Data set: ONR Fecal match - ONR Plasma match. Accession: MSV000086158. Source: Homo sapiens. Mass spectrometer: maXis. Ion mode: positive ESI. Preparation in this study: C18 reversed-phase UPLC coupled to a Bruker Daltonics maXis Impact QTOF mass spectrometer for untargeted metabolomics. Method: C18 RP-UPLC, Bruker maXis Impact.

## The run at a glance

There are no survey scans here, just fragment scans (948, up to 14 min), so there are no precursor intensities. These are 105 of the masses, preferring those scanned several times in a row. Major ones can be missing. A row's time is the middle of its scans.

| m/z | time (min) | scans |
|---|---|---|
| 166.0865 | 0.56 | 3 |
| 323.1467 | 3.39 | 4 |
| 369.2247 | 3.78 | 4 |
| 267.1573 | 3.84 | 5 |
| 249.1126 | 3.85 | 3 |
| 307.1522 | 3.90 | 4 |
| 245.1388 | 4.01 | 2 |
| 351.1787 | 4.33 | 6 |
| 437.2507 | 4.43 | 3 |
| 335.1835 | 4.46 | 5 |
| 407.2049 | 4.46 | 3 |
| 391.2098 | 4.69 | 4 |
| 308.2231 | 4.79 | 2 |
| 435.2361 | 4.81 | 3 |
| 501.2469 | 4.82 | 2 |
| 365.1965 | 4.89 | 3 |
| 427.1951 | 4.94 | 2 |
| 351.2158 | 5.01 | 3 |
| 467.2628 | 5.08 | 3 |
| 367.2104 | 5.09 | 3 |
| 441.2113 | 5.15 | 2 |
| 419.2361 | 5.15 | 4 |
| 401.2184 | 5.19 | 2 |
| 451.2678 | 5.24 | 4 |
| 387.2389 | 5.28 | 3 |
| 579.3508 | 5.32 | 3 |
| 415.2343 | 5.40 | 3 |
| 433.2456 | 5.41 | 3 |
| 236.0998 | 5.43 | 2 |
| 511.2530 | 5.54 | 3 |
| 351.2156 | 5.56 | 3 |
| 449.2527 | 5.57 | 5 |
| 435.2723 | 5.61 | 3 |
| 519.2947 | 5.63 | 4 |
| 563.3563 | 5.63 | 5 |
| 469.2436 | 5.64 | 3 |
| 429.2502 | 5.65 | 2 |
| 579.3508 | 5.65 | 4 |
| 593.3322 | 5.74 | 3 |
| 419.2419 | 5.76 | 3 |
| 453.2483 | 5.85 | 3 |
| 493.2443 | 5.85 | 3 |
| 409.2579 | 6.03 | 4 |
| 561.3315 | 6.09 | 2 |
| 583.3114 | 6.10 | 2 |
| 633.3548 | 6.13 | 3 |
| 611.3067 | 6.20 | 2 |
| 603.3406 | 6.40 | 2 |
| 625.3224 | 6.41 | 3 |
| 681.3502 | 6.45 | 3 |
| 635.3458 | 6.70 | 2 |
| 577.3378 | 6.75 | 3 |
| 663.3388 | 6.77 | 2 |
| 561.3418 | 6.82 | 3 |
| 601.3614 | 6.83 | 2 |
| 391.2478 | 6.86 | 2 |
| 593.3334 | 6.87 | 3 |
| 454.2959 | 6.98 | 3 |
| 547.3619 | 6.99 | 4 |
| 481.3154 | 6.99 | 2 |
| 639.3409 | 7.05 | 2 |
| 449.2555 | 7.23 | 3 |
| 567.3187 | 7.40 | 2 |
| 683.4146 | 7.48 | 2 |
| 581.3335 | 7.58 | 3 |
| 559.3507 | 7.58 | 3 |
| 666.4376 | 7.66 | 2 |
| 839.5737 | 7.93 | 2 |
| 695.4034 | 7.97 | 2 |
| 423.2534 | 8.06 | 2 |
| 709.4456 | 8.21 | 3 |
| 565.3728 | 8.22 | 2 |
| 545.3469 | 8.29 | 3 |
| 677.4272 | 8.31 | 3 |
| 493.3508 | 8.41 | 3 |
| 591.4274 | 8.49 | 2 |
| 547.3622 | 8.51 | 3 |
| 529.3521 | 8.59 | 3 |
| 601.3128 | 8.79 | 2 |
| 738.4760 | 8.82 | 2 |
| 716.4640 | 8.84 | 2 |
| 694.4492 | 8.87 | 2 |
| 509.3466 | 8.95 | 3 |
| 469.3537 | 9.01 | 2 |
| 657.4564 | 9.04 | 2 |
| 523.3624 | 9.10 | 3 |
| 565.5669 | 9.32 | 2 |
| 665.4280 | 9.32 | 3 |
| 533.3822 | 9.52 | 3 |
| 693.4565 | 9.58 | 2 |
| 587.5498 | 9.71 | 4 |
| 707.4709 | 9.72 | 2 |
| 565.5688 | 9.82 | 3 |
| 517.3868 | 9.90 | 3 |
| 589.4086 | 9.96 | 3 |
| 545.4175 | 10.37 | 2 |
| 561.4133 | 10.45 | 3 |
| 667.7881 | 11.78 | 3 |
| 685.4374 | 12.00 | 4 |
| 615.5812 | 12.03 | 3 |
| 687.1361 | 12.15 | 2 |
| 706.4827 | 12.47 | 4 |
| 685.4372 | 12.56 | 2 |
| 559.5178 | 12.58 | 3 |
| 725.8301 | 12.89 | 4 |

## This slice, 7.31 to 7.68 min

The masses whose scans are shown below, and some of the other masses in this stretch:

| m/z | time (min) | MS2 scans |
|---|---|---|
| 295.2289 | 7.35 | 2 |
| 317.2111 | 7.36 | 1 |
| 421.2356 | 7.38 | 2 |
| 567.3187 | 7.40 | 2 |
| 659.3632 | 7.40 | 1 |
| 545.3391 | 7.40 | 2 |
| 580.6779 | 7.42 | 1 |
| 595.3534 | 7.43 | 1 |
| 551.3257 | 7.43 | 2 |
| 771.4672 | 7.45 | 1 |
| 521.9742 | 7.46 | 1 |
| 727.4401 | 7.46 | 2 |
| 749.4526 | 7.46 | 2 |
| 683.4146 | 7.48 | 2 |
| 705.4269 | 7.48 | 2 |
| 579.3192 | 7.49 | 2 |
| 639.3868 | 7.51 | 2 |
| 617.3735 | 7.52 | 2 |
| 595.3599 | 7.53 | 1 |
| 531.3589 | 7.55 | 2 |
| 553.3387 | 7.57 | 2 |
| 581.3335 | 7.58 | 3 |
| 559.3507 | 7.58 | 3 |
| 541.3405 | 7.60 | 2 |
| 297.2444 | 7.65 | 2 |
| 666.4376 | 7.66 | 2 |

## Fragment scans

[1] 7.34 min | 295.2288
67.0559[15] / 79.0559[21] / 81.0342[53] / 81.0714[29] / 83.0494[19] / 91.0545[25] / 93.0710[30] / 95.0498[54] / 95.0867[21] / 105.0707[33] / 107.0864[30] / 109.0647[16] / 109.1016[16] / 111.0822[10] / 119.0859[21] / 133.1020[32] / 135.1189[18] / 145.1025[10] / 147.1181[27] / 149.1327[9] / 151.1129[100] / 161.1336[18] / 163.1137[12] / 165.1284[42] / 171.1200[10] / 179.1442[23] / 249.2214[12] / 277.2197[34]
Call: Tentatively the lipid FA 18:3;O (C18H30O3, [M+H]+).
Peak formulas, by exact mass: 249.2214 C17H29O+ (loss of CH2O2) | 179.1442 C12H19O+ | 165.1284 C11H17O+ | 163.1137 C11H15O+ | 161.1336 C12H17+ | 151.1129 C10H15O+ | 149.1327 C11H17+ | 147.1181 C11H15+ | 145.1025 C11H13+ | 133.1020 C10H13+ | 119.0859 C9H11+ | 109.1016 C8H13+ | 109.0647 C7H9O+ | 107.0864 C8H11+ | 105.0707 C8H9+ | 95.0867 C7H11+ | 95.0498 C6H7O+ | 93.0710 C7H9+ | 91.0545 C7H7+ | 83.0494 C5H7O+ | 81.0714 C6H9+ | 81.0342 C5H5O+

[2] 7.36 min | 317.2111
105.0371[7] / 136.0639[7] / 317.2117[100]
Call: Comes out with scan 1, and together they fit one molecule, C18H30O3, as [M+H]+ there and [M+Na]+ here. So this ion is probably C18H30NaO3+.

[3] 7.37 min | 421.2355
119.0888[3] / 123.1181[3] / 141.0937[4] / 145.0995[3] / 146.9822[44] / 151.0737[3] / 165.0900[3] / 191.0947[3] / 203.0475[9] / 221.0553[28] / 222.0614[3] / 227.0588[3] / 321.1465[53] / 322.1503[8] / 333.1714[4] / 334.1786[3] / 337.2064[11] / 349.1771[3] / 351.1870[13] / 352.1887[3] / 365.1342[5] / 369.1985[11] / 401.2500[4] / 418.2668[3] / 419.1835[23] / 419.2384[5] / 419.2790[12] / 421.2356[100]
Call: [M+Na]+ of C18H39O7P; best candidate, uncertain: Tri(butoxyethyl)phosphate, CCCCOCCOP(=O)(OCCOCCCC)OCCOCCCC. Likely class: Organic phosphoric acids and derivatives.
Chance of each structure for C18H39O7P [M+Na]+: Tri(butoxyethyl)phosphate, CCCCOCCOP(=O)(OCCOCCCC)OCCOCCCC, p=62% | other, p=38%
Peak formulas, by exact mass: 421.2356 C18H39NaO7P+ precursor | 321.1465 C12H27NaO6P+ | 221.0553 C6H15NaO5P+ | 146.9822 C2H5NaO4P+ | 123.1181 C9H15+

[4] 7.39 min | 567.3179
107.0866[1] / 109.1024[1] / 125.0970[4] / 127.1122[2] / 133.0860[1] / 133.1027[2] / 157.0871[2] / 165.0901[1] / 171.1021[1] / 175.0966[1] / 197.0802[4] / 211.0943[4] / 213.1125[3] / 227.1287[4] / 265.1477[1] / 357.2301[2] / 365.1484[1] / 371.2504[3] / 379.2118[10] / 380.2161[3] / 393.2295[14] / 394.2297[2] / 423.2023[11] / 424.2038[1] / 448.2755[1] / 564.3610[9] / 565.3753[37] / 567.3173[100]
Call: Ion formula probably C28H48NaO10+.
Peak formulas, by exact mass: 567.3173 C28H48NaO10+ precursor | 423.2023 C20H32NaO8+ | 393.2295 C22H33O6+ | 357.2301 C19H33O6+ | 227.1287 C12H19O4+ | 213.1125 C11H17O4+ | 211.0943 C9H16NaO4+ | 157.0871 C8H13O3+ | 133.1027 C10H13+ | 127.1122 C8H15O+

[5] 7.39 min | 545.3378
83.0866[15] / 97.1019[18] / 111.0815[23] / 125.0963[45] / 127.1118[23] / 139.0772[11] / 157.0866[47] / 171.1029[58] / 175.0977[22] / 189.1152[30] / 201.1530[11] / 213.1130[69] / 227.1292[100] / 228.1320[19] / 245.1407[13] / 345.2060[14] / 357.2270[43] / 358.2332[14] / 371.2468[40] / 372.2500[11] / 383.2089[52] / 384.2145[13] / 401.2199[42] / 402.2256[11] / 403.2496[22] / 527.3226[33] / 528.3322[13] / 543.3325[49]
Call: Small ions: 111.0815 C7H11O+, 97.1019 C7H13+, 83.0866 C6H11+. Tentative formulas, best first: C27H50N2O7P+ 0.11.

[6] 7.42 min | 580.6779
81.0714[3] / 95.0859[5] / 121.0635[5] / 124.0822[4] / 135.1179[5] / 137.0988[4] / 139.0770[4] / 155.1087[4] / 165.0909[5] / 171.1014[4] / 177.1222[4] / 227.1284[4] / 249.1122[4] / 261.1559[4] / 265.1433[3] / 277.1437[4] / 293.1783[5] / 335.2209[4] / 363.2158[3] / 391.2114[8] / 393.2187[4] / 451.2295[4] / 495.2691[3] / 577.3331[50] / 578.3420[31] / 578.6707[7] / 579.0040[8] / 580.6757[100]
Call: Small ions: 135.1179 C10H15+, 95.0859 C7H11+, 81.0714 C6H9+.

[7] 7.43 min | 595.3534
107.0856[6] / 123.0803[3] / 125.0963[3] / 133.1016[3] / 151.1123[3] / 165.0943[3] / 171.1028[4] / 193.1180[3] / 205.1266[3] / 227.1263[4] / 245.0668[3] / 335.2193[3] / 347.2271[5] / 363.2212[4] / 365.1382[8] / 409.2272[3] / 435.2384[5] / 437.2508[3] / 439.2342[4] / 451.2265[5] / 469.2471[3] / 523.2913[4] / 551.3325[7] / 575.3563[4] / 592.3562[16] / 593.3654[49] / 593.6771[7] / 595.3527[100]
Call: Small ions: 133.1016 C10H13+, 107.0856 C8H11+.

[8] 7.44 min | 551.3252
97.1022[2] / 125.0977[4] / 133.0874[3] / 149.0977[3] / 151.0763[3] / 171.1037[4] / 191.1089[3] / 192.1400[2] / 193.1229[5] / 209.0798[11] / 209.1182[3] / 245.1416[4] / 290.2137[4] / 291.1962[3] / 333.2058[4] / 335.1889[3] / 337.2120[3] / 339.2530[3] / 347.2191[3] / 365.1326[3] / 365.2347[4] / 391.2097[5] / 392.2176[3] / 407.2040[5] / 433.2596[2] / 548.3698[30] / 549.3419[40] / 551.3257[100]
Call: Small ions: 149.0977 C10H13O+, 97.1022 C7H13+.

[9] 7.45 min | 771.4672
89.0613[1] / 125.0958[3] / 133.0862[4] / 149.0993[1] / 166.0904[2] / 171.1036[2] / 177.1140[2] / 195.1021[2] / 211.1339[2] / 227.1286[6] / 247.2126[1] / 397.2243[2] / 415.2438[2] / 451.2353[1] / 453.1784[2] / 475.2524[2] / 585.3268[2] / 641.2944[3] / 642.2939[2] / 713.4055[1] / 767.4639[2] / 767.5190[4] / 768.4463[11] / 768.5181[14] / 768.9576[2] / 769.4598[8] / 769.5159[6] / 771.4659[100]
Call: Small ions: 89.0613 C4H9O2+.

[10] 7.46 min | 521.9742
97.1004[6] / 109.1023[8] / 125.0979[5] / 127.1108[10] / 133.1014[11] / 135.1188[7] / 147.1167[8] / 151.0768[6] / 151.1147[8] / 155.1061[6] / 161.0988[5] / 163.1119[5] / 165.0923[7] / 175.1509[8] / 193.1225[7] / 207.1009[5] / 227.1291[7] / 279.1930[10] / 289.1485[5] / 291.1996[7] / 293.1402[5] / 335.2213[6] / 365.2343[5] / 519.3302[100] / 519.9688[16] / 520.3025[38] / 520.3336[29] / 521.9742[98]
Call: Small ions: 133.1014 C10H13+, 109.1023 C8H13+, 97.1004 C7H13+.

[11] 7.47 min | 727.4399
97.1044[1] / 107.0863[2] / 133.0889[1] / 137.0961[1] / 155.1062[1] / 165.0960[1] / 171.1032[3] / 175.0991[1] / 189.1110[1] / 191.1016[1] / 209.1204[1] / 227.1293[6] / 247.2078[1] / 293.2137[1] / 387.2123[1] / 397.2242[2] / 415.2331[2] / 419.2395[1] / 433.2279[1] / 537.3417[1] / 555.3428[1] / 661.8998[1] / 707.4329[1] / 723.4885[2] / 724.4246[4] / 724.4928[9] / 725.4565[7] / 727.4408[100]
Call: Mass differences fit HF to 707.4329. Small ions: 107.0863 C8H11+.

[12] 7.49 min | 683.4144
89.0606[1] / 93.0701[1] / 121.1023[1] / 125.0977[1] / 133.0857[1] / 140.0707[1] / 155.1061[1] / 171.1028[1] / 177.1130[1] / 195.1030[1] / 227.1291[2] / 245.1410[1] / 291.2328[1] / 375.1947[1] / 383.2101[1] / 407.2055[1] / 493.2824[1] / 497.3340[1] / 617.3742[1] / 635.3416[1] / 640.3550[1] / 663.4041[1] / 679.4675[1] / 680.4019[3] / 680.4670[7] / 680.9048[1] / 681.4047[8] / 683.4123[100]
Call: Ion formula probably C38H60NaO9+.

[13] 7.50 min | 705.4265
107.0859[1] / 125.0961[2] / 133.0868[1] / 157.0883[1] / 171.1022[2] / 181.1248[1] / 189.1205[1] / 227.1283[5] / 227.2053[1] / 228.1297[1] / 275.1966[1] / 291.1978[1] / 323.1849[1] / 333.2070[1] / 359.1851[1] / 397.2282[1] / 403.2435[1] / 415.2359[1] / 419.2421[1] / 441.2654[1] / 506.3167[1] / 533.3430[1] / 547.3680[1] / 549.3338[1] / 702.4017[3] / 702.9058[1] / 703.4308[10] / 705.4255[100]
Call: Small ions: 107.0859 C8H11+.

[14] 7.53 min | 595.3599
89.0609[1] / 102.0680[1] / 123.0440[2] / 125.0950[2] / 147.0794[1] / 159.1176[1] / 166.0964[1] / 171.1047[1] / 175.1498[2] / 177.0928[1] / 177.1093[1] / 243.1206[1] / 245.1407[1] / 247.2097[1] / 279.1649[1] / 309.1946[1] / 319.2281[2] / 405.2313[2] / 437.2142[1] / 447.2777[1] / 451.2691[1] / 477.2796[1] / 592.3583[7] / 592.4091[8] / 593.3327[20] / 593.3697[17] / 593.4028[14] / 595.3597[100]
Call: Small ions: 159.1176 C12H15+, 89.0609 C4H9O2+.

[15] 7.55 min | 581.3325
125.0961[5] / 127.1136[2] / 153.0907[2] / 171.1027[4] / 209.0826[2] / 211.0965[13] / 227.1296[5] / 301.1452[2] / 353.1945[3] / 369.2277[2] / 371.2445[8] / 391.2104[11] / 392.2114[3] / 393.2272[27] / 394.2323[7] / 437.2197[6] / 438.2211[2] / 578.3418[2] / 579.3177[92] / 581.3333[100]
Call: The ion is C29H50NaO10+.

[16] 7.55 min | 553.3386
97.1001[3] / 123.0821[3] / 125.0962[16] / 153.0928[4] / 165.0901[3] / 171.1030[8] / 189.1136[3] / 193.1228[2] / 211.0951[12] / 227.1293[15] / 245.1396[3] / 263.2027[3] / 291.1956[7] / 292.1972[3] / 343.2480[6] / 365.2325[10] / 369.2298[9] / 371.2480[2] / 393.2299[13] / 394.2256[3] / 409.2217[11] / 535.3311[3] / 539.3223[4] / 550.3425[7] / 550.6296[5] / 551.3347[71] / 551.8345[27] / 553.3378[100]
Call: Ion formula probably C28H50NaO9+.

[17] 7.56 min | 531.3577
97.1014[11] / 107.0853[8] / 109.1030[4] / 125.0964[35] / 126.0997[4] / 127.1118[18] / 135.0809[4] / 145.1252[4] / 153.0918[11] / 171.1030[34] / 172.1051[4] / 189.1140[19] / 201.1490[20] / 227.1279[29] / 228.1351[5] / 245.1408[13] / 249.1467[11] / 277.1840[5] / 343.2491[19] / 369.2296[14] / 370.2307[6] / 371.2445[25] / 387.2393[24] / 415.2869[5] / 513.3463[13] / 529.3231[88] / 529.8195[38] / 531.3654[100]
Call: Mass differences fit H2O to 513.3463. Small ions: 97.1014 C7H13+.

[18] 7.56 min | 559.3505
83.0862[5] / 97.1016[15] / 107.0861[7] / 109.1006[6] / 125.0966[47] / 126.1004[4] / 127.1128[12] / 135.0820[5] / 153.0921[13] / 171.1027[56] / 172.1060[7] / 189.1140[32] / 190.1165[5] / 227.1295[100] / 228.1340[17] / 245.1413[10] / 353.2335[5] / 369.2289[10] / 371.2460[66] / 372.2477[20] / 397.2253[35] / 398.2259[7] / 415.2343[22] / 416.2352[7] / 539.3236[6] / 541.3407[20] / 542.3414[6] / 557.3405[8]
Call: Ion formula probably C29H51O10+.
Peak formulas, by exact mass: 541.3407 C29H49O9+ (loss of H2O) | 415.2343 C21H35O8+ | 397.2253 C21H33O7+ | 371.2460 C20H35O6+ | 369.2289 C20H33O6+ | 353.2335 C20H33O5+ | 227.1295 C12H19O4+ | 189.1140 C9H17O4+ | 171.1027 C9H15O3+ | 153.0921 C9H13O2+ | 135.0820 C9H11O+ | 127.1128 C8H15O+ | 109.1006 C8H13+ | 107.0861 C8H11+ | 97.1016 C7H13+ | 83.0862 C6H11+

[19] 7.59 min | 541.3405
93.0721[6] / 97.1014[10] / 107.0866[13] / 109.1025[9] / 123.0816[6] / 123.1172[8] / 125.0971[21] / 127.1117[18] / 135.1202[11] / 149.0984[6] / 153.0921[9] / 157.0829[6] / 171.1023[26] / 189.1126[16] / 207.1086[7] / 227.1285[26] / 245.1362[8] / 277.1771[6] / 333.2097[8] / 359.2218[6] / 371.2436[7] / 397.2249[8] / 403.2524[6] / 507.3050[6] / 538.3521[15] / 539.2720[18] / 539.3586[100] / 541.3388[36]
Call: Ion formula probably C29H49O9+. Another ion of the same compound would help confirm this.

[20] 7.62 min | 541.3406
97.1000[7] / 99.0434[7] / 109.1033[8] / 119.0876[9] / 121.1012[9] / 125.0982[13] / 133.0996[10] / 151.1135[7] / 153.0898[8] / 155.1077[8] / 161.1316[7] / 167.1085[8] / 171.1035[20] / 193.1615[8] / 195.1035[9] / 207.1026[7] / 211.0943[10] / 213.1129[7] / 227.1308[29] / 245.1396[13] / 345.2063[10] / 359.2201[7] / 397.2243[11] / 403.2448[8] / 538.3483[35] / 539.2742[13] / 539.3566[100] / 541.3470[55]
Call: Small ions: 167.1085 C10H15O2+, 151.1135 C10H15O+.

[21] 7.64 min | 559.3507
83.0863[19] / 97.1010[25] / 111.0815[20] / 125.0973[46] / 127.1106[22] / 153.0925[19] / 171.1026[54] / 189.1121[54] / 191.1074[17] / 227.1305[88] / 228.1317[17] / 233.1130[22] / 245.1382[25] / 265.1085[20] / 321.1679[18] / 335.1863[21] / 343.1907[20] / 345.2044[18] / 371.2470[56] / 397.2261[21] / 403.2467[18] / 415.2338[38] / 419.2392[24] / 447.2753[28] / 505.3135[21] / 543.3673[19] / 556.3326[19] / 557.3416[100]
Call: The ion is C29H51O10+. Likely class: Glycerolipids. A better scan would help confirm this.
Peak formulas, by exact mass: 447.2753 C26H39O6+ | 415.2338 C21H35O8+ | 397.2261 C21H33O7+ | 371.2470 C20H35O6+ | 265.1085 C14H17O5+ | 245.1382 C12H21O5+ | 227.1305 C12H19O4+ | 191.1074 C12H15O2+ | 189.1121 C9H17O4+ | 171.1026 C9H15O3+ | 153.0925 C9H13O2+ | 111.0815 C7H11O+ | 97.1010 C7H13+ | 83.0863 C6H11+

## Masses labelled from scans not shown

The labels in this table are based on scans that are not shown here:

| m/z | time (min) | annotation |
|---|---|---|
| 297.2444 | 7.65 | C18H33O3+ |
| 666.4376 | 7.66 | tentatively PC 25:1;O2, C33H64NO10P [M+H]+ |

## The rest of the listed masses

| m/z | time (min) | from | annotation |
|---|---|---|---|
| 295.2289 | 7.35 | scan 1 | tentatively FA 18:3;O, C18H30O3 [M+H]+ |
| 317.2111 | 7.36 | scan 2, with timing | probably [M+Na]+ of the molecule that gives 295.2289 (tentatively FA 18:3;O) |
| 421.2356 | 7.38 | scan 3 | tentatively Tri(butoxyethyl)phosphate, C18H39O7P [M+Na]+, usually a lab contaminant |
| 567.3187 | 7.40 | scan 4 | tentatively C28H48NaO10+ |
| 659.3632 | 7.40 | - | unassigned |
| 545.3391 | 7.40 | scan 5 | unassigned |
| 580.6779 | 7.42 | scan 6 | unassigned |
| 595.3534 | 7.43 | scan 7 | unassigned |
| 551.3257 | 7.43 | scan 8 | unassigned |
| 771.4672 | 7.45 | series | probably an ethoxylated polymer, one of a series with steps of C2H4O |
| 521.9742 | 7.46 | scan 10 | unassigned |
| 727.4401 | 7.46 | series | probably an ethoxylated polymer, one of a series with steps of C2H4O |
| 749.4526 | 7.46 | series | probably an ethoxylated polymer, one of a series with steps of C2H4O |
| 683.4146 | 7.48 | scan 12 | tentatively C38H60NaO9+, in a PEG-type series, so probably a contaminant |
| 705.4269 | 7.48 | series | probably an ethoxylated polymer, one of a series with steps of C2H4O |
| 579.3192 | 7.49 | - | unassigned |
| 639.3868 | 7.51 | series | probably an ethoxylated polymer, one of a series with steps of C2H4O |
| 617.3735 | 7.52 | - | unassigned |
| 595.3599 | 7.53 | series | probably an ethoxylated polymer, one of a series with steps of C2H4O |
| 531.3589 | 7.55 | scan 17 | unassigned |
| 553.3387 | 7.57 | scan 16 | tentatively C28H50NaO9+ |
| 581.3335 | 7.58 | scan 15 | probably C29H50NaO10+ |
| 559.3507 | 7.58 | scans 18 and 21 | tentatively C29H51O10+ |
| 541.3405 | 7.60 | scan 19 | tentatively C29H49O9+ |

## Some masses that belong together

- At 7.35 min, 2 masses probably come from one molecule, tentatively FA 18:3;O (C18H30O3): 295.2289 [M+H]+ and 317.2111 [M+Na]+.